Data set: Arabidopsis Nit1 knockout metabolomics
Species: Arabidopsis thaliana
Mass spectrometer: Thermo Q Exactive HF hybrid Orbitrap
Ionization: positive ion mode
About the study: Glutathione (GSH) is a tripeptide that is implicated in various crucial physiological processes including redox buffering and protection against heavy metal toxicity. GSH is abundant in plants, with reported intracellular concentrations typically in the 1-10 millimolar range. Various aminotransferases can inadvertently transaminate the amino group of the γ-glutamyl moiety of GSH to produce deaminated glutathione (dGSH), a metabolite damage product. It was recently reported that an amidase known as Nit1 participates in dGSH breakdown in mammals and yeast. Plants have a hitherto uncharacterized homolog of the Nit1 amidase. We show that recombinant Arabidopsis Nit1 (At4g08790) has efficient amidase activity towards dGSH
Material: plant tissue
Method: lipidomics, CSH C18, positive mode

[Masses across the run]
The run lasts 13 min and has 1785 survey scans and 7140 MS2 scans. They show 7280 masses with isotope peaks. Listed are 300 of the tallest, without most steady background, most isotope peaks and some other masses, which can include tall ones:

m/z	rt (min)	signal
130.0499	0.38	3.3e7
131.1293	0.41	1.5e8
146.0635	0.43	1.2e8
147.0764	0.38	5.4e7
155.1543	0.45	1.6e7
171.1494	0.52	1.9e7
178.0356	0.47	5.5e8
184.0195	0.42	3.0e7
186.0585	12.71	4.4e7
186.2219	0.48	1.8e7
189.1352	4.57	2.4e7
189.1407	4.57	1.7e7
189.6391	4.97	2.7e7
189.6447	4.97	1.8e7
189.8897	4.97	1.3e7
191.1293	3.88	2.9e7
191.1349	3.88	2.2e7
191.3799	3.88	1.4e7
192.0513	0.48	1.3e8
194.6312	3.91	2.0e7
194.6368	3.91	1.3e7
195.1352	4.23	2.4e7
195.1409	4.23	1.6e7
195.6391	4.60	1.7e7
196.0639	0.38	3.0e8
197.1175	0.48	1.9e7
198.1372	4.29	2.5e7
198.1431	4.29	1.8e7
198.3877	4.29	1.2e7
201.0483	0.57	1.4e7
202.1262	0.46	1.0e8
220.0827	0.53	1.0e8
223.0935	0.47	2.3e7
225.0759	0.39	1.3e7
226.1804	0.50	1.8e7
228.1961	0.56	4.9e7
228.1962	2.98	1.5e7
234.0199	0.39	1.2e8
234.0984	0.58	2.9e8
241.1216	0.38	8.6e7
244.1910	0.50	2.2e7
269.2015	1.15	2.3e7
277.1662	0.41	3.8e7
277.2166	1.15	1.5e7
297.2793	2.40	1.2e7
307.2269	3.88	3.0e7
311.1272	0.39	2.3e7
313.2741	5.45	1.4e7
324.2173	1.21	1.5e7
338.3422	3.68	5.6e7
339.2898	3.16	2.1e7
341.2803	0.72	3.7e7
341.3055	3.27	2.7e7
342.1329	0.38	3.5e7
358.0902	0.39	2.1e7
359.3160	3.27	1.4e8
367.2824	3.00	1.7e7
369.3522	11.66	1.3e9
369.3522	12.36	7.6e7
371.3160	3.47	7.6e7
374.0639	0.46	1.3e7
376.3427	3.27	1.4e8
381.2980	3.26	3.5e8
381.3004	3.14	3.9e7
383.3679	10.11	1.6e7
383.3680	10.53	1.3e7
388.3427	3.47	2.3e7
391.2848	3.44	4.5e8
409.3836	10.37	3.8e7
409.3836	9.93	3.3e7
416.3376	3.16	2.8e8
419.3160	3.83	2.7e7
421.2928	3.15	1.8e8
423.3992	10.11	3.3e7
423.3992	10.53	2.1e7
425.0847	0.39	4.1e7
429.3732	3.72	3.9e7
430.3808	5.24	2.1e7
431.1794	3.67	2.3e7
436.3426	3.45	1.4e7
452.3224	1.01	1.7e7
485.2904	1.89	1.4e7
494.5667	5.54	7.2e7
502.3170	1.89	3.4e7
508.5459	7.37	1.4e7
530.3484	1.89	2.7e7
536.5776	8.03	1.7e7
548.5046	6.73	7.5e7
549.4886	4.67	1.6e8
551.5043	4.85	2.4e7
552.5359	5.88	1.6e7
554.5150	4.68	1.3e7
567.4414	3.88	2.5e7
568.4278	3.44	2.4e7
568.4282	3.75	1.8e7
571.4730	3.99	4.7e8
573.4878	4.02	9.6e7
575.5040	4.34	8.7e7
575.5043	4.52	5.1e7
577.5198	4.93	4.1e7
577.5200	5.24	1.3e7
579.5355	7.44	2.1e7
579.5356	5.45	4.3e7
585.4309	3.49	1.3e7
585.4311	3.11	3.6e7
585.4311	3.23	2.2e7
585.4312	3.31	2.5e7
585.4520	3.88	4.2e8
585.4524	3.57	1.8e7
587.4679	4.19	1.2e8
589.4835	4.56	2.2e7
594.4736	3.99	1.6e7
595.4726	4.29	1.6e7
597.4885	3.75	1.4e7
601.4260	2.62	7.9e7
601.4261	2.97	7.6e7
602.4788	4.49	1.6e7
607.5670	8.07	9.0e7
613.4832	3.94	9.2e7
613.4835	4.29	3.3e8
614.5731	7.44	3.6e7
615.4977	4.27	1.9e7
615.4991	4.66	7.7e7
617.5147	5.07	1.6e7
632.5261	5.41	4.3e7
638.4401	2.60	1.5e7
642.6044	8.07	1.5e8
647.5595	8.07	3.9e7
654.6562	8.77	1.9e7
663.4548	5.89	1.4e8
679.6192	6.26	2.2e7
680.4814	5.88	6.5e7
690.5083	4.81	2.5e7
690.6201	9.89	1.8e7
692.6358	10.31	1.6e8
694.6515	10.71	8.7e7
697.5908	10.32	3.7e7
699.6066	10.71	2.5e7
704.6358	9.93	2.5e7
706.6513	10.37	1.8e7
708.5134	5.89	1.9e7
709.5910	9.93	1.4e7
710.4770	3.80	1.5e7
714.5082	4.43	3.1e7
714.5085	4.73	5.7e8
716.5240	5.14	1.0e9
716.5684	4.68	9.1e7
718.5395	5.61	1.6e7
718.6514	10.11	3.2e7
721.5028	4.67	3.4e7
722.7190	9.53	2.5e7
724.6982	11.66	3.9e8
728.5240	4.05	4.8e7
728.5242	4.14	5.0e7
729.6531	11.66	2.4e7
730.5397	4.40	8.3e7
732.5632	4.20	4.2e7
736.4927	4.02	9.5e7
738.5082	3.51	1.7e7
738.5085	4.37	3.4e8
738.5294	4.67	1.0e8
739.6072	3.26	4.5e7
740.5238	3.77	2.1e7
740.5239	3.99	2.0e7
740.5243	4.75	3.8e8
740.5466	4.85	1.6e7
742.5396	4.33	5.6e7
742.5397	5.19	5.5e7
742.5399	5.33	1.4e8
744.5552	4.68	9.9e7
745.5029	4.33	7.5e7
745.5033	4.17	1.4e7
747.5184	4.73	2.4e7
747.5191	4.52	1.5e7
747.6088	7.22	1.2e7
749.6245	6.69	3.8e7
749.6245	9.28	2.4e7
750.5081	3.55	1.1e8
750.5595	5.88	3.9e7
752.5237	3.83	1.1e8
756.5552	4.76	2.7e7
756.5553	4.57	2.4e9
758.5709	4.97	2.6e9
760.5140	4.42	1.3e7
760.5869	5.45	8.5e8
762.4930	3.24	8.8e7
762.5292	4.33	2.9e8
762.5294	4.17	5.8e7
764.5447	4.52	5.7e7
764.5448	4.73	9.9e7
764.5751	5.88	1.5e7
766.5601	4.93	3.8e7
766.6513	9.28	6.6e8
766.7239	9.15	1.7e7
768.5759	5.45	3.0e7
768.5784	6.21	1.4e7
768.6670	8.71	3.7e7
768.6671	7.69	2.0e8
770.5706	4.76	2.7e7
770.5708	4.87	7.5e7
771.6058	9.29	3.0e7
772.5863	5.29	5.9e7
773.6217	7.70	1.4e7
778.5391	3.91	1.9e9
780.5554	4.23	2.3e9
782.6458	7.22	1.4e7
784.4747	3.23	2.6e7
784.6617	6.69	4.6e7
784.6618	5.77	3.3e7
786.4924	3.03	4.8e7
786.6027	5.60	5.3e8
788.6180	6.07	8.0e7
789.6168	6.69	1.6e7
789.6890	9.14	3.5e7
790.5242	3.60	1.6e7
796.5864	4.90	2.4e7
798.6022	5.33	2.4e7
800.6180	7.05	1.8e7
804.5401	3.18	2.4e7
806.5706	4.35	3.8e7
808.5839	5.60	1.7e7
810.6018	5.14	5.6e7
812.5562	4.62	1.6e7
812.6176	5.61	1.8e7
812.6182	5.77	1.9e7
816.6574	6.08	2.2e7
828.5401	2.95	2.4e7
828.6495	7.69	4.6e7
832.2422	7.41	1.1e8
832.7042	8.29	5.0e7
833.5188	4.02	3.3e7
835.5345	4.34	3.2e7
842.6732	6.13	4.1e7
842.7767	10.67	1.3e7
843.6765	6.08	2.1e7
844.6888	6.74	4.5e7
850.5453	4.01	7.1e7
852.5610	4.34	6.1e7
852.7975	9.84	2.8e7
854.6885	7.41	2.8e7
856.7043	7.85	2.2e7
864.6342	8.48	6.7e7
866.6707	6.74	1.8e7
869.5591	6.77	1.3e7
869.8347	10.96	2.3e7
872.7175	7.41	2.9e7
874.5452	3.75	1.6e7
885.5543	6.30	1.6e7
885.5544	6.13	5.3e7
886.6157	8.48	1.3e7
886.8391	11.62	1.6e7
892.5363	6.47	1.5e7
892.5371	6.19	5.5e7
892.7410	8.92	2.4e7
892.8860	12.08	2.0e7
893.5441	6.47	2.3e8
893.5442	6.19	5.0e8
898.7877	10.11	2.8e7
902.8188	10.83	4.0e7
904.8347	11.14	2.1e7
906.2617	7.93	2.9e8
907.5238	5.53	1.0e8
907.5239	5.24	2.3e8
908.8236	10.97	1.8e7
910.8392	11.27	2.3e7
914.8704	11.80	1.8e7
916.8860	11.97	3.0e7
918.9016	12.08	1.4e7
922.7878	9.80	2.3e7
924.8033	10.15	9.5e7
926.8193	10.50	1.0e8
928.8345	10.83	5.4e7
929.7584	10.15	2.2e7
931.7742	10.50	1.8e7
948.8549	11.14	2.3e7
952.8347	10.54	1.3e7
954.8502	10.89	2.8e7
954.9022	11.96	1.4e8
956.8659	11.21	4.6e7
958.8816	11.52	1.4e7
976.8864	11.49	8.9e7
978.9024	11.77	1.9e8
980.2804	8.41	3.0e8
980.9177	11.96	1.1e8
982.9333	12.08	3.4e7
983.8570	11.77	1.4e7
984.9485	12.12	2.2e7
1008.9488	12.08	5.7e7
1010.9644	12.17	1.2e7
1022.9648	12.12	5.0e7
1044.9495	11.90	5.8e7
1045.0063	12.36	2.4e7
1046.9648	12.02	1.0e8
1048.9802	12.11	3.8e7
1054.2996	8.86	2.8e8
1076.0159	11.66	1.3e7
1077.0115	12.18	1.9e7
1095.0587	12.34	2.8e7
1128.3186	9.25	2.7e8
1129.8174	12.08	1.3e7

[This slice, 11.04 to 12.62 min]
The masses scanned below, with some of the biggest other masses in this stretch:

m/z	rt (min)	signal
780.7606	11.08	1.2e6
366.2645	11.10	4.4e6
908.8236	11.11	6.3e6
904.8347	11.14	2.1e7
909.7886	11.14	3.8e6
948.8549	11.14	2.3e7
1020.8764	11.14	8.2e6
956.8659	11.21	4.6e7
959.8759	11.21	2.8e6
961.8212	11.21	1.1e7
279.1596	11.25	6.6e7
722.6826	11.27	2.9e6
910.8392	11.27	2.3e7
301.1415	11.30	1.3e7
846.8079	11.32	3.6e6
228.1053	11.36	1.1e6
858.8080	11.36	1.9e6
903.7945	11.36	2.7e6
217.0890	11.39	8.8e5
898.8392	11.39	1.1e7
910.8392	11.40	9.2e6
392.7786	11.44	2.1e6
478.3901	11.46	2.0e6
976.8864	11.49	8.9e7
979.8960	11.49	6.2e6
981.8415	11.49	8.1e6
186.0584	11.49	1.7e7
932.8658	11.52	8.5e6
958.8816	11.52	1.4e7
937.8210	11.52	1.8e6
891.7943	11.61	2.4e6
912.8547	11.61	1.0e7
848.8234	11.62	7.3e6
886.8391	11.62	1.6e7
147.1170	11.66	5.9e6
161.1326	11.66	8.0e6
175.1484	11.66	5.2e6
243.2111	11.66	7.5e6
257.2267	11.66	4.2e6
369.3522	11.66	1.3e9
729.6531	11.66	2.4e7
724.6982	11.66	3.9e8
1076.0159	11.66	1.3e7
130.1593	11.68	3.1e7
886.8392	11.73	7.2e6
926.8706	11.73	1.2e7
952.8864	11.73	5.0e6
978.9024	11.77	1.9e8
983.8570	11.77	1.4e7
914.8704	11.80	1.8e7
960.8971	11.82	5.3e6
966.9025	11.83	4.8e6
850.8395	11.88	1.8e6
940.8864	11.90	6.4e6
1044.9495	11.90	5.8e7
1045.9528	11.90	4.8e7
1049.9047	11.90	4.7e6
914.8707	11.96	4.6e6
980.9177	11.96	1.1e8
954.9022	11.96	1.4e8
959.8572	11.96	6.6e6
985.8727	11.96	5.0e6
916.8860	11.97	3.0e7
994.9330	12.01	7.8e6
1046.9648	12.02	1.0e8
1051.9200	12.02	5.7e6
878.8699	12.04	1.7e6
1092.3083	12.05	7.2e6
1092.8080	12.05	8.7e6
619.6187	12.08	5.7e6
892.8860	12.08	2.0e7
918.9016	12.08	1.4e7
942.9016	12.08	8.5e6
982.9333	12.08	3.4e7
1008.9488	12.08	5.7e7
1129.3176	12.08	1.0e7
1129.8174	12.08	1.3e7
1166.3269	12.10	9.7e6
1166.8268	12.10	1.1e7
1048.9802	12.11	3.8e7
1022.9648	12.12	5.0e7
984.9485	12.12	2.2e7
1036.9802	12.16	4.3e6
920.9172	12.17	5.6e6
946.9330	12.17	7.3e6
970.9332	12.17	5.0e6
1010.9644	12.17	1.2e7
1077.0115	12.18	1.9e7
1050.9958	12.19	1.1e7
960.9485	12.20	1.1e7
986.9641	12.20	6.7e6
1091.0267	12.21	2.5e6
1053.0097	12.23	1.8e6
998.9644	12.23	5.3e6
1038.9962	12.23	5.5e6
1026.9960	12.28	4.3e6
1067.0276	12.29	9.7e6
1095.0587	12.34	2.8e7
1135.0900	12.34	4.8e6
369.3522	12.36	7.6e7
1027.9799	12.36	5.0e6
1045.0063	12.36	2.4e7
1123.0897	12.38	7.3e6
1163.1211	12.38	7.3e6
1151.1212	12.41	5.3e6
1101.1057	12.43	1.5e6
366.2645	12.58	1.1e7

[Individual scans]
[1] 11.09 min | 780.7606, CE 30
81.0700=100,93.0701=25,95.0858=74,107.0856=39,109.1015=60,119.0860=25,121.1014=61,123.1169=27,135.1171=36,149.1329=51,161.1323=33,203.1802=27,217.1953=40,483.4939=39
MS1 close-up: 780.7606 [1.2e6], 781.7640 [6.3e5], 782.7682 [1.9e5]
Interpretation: Best ion formula, uncertain: C53H98NO2+.

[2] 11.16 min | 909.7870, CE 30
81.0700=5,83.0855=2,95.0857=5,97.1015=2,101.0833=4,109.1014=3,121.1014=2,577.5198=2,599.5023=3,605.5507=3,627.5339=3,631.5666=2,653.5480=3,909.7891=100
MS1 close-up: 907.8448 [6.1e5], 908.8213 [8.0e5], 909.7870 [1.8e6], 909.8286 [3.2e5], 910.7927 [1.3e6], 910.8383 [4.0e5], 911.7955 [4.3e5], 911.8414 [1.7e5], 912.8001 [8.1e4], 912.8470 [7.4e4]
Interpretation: Best ion formula, uncertain: C57H106NaO6+.

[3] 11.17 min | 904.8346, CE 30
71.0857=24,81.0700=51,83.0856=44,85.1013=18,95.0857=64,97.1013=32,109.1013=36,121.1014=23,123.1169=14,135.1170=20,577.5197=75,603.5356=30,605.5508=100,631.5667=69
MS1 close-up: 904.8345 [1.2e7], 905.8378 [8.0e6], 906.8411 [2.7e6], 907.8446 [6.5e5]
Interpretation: Level 3: TG 54:2 | C57H106O6 | [M+NH4]+.

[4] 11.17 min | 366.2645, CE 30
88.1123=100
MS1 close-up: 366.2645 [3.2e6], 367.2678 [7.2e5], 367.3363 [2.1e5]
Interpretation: Best ion formula, uncertain: C21H36NO4+.

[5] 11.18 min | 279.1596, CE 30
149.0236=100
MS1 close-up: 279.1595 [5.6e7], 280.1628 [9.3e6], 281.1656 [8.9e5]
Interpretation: [M+H]+ of C16H22O4; a weak lead is Dibutyl phthalate, CCCCOC(=O)c1ccccc1C(=O)OCCCC or something close to it. Class: Benzene and substituted derivatives.
Structure candidates for C16H22O4 [M+H]+, most likely first: Dibutyl phthalate, CCCCOC(=O)c1ccccc1C(=O)OCCCC: 0.44; Diisobutyl phthalate, CC(C)COC(=O)c1ccccc1C(=O)OCC(C)C: 0.07; Octyl hydrogen phthalate, CCCCCCCCOC(=O)c1ccccc1C(=O)O: 0.05; MEHP, CCCCC(CC)COC(=O)c1ccccc1C(=O)O: 0.04; not listed: 0.40

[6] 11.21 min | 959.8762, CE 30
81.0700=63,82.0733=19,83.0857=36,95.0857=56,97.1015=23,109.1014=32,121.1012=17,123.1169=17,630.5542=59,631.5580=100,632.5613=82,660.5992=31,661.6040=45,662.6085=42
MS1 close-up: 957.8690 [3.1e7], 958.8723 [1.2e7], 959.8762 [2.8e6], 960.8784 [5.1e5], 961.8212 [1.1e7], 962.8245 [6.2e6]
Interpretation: Best ion formula, uncertain: C60H115N2O6+.
Structure candidates for C60H111NO6 [M+NH4]+, most likely first: CCCCCCCCC=CCCCCCCCC(=O)OCCN(CCOC(=O)CCCCCCCC=CCCCCCCCC)CCOC(=O)CCCCCCCC=CCCCCCCCC: 0.34; not listed: 0.66

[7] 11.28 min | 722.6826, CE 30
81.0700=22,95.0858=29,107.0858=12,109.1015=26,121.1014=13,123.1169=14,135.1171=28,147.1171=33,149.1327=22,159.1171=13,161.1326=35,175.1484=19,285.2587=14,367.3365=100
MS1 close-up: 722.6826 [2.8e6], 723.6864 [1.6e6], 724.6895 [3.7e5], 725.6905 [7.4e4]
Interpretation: Tentatively the lipid CE 22:2 (C49H84O2, [M+NH4]+).

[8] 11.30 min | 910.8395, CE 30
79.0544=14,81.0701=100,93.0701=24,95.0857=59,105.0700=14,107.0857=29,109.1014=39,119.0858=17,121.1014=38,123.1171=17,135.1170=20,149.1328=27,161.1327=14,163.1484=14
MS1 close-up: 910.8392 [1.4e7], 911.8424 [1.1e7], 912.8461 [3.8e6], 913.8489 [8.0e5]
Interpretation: By mass alone: 149.1328 C11H17+, 109.1014 C8H13+, 107.0857 C8H11+, 95.0857 C7H11+, 81.0701 C6H9+.

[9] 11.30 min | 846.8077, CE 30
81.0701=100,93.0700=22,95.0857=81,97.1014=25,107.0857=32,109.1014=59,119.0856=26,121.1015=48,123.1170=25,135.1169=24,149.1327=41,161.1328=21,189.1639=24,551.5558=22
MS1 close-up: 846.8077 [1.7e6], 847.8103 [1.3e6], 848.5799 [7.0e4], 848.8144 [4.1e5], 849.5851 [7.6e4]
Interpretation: Best ion formula, uncertain: C58H104NO2+.

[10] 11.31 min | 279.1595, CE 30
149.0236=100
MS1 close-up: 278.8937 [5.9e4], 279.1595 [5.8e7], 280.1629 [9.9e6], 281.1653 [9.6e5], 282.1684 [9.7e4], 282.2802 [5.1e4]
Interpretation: [M+H]+ of C16H22O4; a weak lead is Dibutyl phthalate, CCCCOC(=O)c1ccccc1C(=O)OCCCC or something close to it.
Structure candidates for C16H22O4 [M+H]+, most likely first: Dibutyl phthalate, CCCCOC(=O)c1ccccc1C(=O)OCCCC: 0.44; Diisobutyl phthalate, CC(C)COC(=O)c1ccccc1C(=O)OCC(C)C: 0.06; Octyl hydrogen phthalate, CCCCCCCCOC(=O)c1ccccc1C(=O)O: 0.05; not listed: 0.45

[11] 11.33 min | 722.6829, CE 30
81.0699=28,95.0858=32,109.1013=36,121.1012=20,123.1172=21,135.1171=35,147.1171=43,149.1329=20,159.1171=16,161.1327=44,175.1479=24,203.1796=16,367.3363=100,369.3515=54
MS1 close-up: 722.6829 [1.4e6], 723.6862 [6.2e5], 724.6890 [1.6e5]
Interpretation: [M+NH4]+ of CE 22:2, C49H84O2 (rule-based lipid annotation).

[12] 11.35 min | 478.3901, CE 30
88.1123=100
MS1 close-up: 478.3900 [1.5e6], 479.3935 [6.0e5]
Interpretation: Best ion formula, uncertain: C29H52NO4+.

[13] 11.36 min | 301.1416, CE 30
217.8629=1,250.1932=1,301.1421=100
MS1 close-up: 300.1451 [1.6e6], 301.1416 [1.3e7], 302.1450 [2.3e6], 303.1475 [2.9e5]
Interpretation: Best ion formula, uncertain: C16H22NaO4+. A better scan would help confirm this.

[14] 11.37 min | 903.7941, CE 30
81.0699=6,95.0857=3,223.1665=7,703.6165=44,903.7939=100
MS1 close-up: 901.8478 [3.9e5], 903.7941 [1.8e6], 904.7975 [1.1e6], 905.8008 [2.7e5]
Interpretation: By mass alone: 95.0857 C7H11+, 81.0699 C6H9+.

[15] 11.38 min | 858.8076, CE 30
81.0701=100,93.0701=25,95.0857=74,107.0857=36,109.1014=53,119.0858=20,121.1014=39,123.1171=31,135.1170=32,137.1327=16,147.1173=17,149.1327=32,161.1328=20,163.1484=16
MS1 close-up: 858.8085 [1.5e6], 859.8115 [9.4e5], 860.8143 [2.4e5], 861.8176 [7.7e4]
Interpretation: By mass alone: 135.1170 C10H15+, 109.1014 C8H13+, 107.0857 C8H11+, 95.0857 C7H11+, 81.0701 C6H9+.

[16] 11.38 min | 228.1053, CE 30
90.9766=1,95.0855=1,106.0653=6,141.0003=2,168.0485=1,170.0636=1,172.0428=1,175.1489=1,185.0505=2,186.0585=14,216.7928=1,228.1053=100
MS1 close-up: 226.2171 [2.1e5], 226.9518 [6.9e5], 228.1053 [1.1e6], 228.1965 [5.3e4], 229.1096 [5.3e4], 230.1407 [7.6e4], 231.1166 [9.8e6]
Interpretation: Losses from the precursor: C3H6 to 186.0585. By mass alone: 106.0653 C7H8N+, 95.0855 C7H11+. Tentative formulas, best first: C11H18NO2S+, score 0.75. Top candidate: [M+H]+ of C11H17NO2S.

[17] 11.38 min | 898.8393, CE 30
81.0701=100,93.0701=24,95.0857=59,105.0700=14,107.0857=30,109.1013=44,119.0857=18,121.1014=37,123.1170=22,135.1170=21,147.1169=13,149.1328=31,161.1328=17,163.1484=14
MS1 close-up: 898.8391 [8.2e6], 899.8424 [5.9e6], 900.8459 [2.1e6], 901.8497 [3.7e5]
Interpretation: Best ion formula, uncertain: C62H108NO2+.

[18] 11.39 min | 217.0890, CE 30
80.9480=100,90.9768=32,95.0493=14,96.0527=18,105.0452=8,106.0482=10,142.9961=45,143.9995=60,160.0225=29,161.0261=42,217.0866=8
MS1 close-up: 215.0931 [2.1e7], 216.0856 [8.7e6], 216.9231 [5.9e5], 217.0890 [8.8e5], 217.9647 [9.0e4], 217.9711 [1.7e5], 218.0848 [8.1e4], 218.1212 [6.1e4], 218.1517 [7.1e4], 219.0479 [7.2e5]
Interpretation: Losses from the precursor: C4H8 to 161.0261. By mass alone: 95.0493 C6H7O+.

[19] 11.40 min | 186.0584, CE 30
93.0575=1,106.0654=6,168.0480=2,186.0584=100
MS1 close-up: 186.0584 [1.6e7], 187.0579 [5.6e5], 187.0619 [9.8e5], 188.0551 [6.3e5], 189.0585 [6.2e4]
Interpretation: Losses from the precursor: H2O to 168.0480. Best ion formula, uncertain: C8H12NO2S+. This spectrum alone may not be enough to confirm it.

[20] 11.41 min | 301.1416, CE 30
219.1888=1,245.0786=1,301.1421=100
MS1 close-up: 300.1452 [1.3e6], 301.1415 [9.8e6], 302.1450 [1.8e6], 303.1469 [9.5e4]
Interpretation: Losses from the precursor: C4H8 to 245.0786. Ion formula C16H22NaO4+; adduct and structure open.

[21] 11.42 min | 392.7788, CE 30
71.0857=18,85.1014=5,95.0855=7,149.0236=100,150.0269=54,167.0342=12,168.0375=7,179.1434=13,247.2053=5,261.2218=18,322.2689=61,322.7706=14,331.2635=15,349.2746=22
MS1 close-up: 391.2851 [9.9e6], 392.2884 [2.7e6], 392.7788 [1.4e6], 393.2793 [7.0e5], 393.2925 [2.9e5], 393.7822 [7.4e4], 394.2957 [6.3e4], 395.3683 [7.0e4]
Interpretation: By mass alone: 95.0855 C7H11+, 71.0857 C5H11+. The spectrum may be mixed.

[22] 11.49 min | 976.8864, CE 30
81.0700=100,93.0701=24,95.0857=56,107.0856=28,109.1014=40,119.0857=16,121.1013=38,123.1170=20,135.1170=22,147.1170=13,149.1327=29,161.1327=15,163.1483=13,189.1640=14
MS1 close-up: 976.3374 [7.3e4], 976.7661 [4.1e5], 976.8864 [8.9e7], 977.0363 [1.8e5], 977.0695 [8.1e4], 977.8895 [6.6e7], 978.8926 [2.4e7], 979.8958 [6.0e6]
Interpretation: By mass alone: 149.1327 C11H17+, 109.1014 C8H13+, 107.0856 C8H11+, 95.0857 C7H11+, 81.0700 C6H9+.

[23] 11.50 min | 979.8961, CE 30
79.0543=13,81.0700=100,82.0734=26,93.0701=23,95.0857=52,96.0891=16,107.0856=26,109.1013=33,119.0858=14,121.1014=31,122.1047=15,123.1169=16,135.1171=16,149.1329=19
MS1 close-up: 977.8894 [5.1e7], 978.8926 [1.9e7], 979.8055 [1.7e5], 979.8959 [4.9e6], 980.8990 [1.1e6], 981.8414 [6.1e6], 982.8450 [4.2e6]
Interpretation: By mass alone: 109.1013 C8H13+, 107.0856 C8H11+, 95.0857 C7H11+, 93.0701 C7H9+, 81.0700 C6H9+.

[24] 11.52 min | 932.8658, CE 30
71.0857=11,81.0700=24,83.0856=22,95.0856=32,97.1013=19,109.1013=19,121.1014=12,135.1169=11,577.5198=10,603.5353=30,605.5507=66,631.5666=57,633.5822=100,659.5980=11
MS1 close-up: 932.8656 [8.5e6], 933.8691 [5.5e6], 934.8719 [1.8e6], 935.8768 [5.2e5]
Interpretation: Lipid: TG 56:2 (C59H110O6, [M+NH4]+).

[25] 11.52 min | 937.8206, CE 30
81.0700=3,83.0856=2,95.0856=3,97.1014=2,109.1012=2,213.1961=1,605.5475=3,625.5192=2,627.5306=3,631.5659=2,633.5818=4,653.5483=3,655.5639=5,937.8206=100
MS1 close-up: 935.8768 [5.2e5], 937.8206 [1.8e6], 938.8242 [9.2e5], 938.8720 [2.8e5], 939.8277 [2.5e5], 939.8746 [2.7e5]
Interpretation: Comes out with scan 24, and together they fit one molecule, C59H110O6, as [M+NH4]+ there and [M+Na]+ here. So this ion is probably C59H110NaO6+.

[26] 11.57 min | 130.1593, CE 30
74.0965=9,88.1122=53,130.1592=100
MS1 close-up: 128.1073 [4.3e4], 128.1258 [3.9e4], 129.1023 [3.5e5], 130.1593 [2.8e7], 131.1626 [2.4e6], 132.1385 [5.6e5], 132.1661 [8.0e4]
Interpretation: Losses from the precursor: C3H6 to 88.1122, C4H8 to 74.0965. Ion formula C8H20N+; adduct and structure open.

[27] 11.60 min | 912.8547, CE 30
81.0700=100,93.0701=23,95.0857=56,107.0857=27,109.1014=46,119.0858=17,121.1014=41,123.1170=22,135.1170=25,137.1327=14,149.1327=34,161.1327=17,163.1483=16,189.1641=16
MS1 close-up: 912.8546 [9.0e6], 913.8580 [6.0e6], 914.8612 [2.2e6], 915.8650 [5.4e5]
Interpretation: Best ion formula, uncertain: C63H110NO2+.
Structure candidates for C63H106O2 [M+NH4]+, most likely first: CCCCCCCCC=CCCCCCCCC(=O)OCC=C(C)CCC=C(C)CCC=C(C)CCC=C(C)CCC=C(C)CCC=C(C)CCC=C(C)CCC=C(C)CCC=C(C)C: 0.37; not listed: 0.63

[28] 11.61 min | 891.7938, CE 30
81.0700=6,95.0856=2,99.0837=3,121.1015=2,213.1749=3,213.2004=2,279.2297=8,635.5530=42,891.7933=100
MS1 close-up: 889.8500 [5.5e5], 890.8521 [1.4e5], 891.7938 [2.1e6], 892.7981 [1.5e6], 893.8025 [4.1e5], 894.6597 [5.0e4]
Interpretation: By mass alone: 95.0856 C7H11+, 81.0700 C6H9+.

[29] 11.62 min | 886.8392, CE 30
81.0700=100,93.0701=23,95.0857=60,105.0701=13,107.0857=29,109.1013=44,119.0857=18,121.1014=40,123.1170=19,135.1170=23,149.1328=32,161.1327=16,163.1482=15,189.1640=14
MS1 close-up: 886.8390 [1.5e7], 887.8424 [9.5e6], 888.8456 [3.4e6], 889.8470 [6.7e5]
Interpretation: Best ion formula, uncertain: C61H108NO2+.

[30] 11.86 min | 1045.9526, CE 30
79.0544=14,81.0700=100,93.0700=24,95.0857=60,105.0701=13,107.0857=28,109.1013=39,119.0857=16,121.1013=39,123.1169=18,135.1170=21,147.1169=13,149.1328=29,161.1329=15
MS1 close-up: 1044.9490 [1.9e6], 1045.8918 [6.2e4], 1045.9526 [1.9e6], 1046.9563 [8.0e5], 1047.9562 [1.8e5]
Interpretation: By mass alone: 149.1328 C11H17+, 109.1013 C8H13+, 107.0857 C8H11+, 95.0857 C7H11+, 81.0700 C6H9+.

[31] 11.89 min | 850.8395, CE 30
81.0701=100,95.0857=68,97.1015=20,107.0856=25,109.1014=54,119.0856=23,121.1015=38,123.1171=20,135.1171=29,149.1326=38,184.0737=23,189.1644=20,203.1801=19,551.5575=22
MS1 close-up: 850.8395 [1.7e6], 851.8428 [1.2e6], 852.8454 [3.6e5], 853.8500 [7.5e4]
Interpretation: By mass alone: 149.1326 C11H17+, 135.1171 C10H15+, 109.1014 C8H13+, 95.0857 C7H11+, 81.0701 C6H9+.

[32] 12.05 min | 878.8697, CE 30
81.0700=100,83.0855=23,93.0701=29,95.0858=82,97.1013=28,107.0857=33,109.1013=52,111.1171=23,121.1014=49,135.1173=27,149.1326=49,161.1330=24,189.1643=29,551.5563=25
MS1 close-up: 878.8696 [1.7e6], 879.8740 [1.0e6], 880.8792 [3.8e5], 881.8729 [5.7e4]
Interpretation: By mass alone: 149.1326 C11H17+, 109.1013 C8H13+, 107.0857 C8H11+, 95.0858 C7H11+, 81.0700 C6H9+.

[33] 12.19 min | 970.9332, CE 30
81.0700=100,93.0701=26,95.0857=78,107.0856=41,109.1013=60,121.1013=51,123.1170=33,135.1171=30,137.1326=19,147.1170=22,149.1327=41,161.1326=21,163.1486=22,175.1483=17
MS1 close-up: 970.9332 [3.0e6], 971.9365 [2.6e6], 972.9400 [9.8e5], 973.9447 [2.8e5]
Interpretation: By mass alone: 149.1327 C11H17+, 109.1013 C8H13+, 107.0856 C8H11+, 95.0857 C7H11+, 81.0700 C6H9+.

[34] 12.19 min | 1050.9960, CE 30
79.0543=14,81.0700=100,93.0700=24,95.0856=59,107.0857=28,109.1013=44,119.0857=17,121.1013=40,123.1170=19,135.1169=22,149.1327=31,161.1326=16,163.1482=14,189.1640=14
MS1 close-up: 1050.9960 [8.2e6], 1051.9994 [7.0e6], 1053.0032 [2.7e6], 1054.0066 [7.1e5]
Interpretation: By mass alone: 149.1327 C11H17+, 109.1013 C8H13+, 107.0857 C8H11+, 95.0856 C7H11+, 81.0700 C6H9+.

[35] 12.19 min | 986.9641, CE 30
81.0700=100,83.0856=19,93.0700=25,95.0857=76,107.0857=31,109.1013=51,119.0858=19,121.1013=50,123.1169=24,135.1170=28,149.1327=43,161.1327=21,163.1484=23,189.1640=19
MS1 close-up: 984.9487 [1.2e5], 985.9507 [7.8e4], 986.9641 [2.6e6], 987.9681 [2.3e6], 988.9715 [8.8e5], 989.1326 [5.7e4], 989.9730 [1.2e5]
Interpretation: By mass alone: 149.1327 C11H17+, 109.1013 C8H13+, 107.0857 C8H11+, 95.0857 C7H11+, 81.0700 C6H9+.

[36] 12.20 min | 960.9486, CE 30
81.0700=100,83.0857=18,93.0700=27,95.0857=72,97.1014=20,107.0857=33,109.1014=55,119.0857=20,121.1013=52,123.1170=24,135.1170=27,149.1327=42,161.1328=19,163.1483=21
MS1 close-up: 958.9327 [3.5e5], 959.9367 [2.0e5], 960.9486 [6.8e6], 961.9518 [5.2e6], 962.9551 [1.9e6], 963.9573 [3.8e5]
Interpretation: By mass alone: 149.1327 C11H17+, 109.1014 C8H13+, 107.0857 C8H11+, 95.0857 C7H11+, 81.0700 C6H9+.

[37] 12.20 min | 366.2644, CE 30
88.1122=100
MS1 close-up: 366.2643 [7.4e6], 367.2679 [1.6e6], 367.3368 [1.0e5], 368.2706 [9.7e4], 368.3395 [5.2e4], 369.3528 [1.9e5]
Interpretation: Best ion formula, uncertain: C21H36NO4+.

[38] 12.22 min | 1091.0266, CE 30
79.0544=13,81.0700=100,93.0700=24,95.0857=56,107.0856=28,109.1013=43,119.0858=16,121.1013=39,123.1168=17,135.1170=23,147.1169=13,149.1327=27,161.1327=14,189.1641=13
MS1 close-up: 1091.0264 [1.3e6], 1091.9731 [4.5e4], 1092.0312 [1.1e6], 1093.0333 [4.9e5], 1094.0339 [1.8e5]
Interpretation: By mass alone: 149.1327 C11H17+, 109.1013 C8H13+, 107.0856 C8H11+, 95.0857 C7H11+, 81.0700 C6H9+.

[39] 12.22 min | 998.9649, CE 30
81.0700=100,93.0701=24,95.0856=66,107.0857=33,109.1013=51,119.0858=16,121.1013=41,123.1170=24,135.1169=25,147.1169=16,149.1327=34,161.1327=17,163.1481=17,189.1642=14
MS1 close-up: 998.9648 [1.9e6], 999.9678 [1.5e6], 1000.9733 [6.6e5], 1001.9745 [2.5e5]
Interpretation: By mass alone: 149.1327 C11H17+, 109.1013 C8H13+, 107.0857 C8H11+, 95.0856 C7H11+, 81.0700 C6H9+.

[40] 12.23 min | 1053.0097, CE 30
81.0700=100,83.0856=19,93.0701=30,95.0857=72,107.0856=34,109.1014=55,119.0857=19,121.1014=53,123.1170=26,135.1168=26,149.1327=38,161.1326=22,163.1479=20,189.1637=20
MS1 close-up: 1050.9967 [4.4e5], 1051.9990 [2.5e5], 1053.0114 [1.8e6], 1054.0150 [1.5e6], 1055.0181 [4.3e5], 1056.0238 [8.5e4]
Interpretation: By mass alone: 149.1327 C11H17+, 109.1014 C8H13+, 107.0856 C8H11+, 95.0857 C7H11+, 81.0700 C6H9+.

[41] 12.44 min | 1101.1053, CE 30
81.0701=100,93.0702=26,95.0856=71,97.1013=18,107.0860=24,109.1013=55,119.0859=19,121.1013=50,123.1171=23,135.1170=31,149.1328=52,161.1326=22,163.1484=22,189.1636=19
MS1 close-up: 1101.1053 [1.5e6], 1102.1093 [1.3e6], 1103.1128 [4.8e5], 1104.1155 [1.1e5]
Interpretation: By mass alone: 149.1328 C11H17+, 135.1170 C10H15+, 109.1013 C8H13+, 95.0856 C7H11+, 81.0701 C6H9+.

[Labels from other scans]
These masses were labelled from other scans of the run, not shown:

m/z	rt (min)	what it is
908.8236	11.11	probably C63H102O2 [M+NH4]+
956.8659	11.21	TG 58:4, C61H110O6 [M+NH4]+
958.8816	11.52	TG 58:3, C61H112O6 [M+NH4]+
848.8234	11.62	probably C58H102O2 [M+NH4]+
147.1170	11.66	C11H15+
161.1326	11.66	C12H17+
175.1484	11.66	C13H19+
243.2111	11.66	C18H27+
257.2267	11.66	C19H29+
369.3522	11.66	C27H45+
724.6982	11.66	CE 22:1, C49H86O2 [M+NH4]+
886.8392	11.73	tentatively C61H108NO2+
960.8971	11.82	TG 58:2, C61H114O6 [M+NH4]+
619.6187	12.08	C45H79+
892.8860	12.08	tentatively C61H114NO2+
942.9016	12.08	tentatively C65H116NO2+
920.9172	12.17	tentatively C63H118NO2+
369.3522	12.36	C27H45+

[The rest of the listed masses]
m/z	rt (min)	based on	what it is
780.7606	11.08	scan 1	tentatively C53H98NO2+
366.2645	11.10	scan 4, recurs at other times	tentatively C21H36NO4+ (perhaps background, or a peak's tail)
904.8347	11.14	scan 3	TG 54:2, C57H106O6 [M+NH4]+
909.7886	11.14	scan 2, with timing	probably [M+Na]+ of the molecule that gives 904.8347 (TG 54:2)
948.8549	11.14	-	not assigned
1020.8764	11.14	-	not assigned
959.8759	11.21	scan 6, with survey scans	probably an isotope peak of 956.8659, and not the ion that its scan alone suggests
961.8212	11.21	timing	probably [M+Na]+ of the molecule that gives 956.8659 (TG 58:4)
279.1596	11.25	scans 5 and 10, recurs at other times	tentatively Dibutyl phthalate or an isomer, C16H22O4 [M+H]+, usually a lab contaminant (perhaps background, or a peak's tail)
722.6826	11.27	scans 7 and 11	CE 22:2, C49H84O2 [M+NH4]+
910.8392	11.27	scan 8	not assigned
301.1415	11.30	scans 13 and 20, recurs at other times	tentatively C16H22NaO4+ (perhaps background, or a peak's tail)
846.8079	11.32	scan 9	tentatively C58H104NO2+
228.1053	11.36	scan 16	not assigned
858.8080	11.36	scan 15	not assigned
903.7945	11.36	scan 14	not assigned
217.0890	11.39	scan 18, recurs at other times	not assigned (perhaps background, or a peak's tail)
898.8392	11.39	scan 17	tentatively C62H108NO2+
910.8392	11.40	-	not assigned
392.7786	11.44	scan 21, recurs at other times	not assigned (perhaps background, or a peak's tail)
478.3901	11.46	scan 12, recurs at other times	tentatively C29H52NO4+ (perhaps background, or a peak's tail)
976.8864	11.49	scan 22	not assigned
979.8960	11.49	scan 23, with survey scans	probably an isotope peak of 976.8864
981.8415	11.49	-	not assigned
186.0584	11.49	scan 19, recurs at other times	tentatively C8H12NO2S+ (perhaps background, or a peak's tail)
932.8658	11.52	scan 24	TG 56:2, C59H110O6 [M+NH4]+
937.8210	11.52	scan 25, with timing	probably [M+Na]+ of the molecule that gives 932.8658 (TG 56:2)
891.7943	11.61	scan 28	not assigned
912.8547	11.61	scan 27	tentatively C63H110NO2+
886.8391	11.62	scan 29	tentatively C61H108NO2+
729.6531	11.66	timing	probably [M+Na]+ of the molecule that gives 724.6982 (CE 22:1)
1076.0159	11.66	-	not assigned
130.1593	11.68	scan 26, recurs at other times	C8H20N+ (perhaps background, or a peak's tail)
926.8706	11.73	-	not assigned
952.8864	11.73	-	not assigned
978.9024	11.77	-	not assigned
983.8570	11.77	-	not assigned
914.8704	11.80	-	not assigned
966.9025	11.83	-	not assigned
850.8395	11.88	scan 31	not assigned
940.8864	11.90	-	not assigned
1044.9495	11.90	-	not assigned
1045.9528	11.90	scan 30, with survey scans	probably an isotope peak of 1044.9495
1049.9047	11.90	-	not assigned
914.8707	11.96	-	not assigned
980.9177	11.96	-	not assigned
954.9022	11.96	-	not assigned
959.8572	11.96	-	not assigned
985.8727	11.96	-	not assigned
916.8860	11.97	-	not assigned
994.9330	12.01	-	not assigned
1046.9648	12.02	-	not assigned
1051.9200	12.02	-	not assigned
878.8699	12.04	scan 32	not assigned
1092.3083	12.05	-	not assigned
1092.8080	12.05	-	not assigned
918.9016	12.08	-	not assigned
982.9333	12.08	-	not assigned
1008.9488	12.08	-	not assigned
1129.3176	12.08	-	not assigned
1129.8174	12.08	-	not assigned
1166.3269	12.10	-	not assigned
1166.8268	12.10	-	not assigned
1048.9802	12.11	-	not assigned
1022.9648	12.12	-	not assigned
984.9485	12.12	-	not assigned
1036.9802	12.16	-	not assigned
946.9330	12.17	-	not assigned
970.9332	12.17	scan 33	not assigned
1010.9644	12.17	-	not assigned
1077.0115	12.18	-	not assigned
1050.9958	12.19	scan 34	not assigned
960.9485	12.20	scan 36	not assigned
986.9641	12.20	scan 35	not assigned
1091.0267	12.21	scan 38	not assigned
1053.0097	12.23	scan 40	not assigned
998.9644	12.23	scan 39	not assigned
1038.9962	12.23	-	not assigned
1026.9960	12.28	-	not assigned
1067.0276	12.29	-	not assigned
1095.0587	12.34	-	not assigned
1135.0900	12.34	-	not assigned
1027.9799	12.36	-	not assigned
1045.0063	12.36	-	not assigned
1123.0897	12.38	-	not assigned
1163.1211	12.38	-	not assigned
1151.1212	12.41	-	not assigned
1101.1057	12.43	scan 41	not assigned
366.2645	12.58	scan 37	tentatively C21H36NO4+

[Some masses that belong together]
- At 11.14 min, 2 masses probably come from one molecule, TG 54:2 (C57H106O6): 904.8347 [M+NH4]+ and 909.7886 [M+Na]+.
- At 11.21 min, 2 masses probably come from one molecule, TG 58:4 (C61H110O6): 956.8659 [M+NH4]+ and 961.8212 [M+Na]+.
- At 11.52 min, 2 masses probably come from one molecule, TG 56:2 (C59H110O6): 932.8658 [M+NH4]+ and 937.8210 [M+Na]+.
- At 11.66 min, 2 masses probably come from one molecule, CE 22:1 (C49H86O2): 724.6982 [M+NH4]+ and 729.6531 [M+Na]+.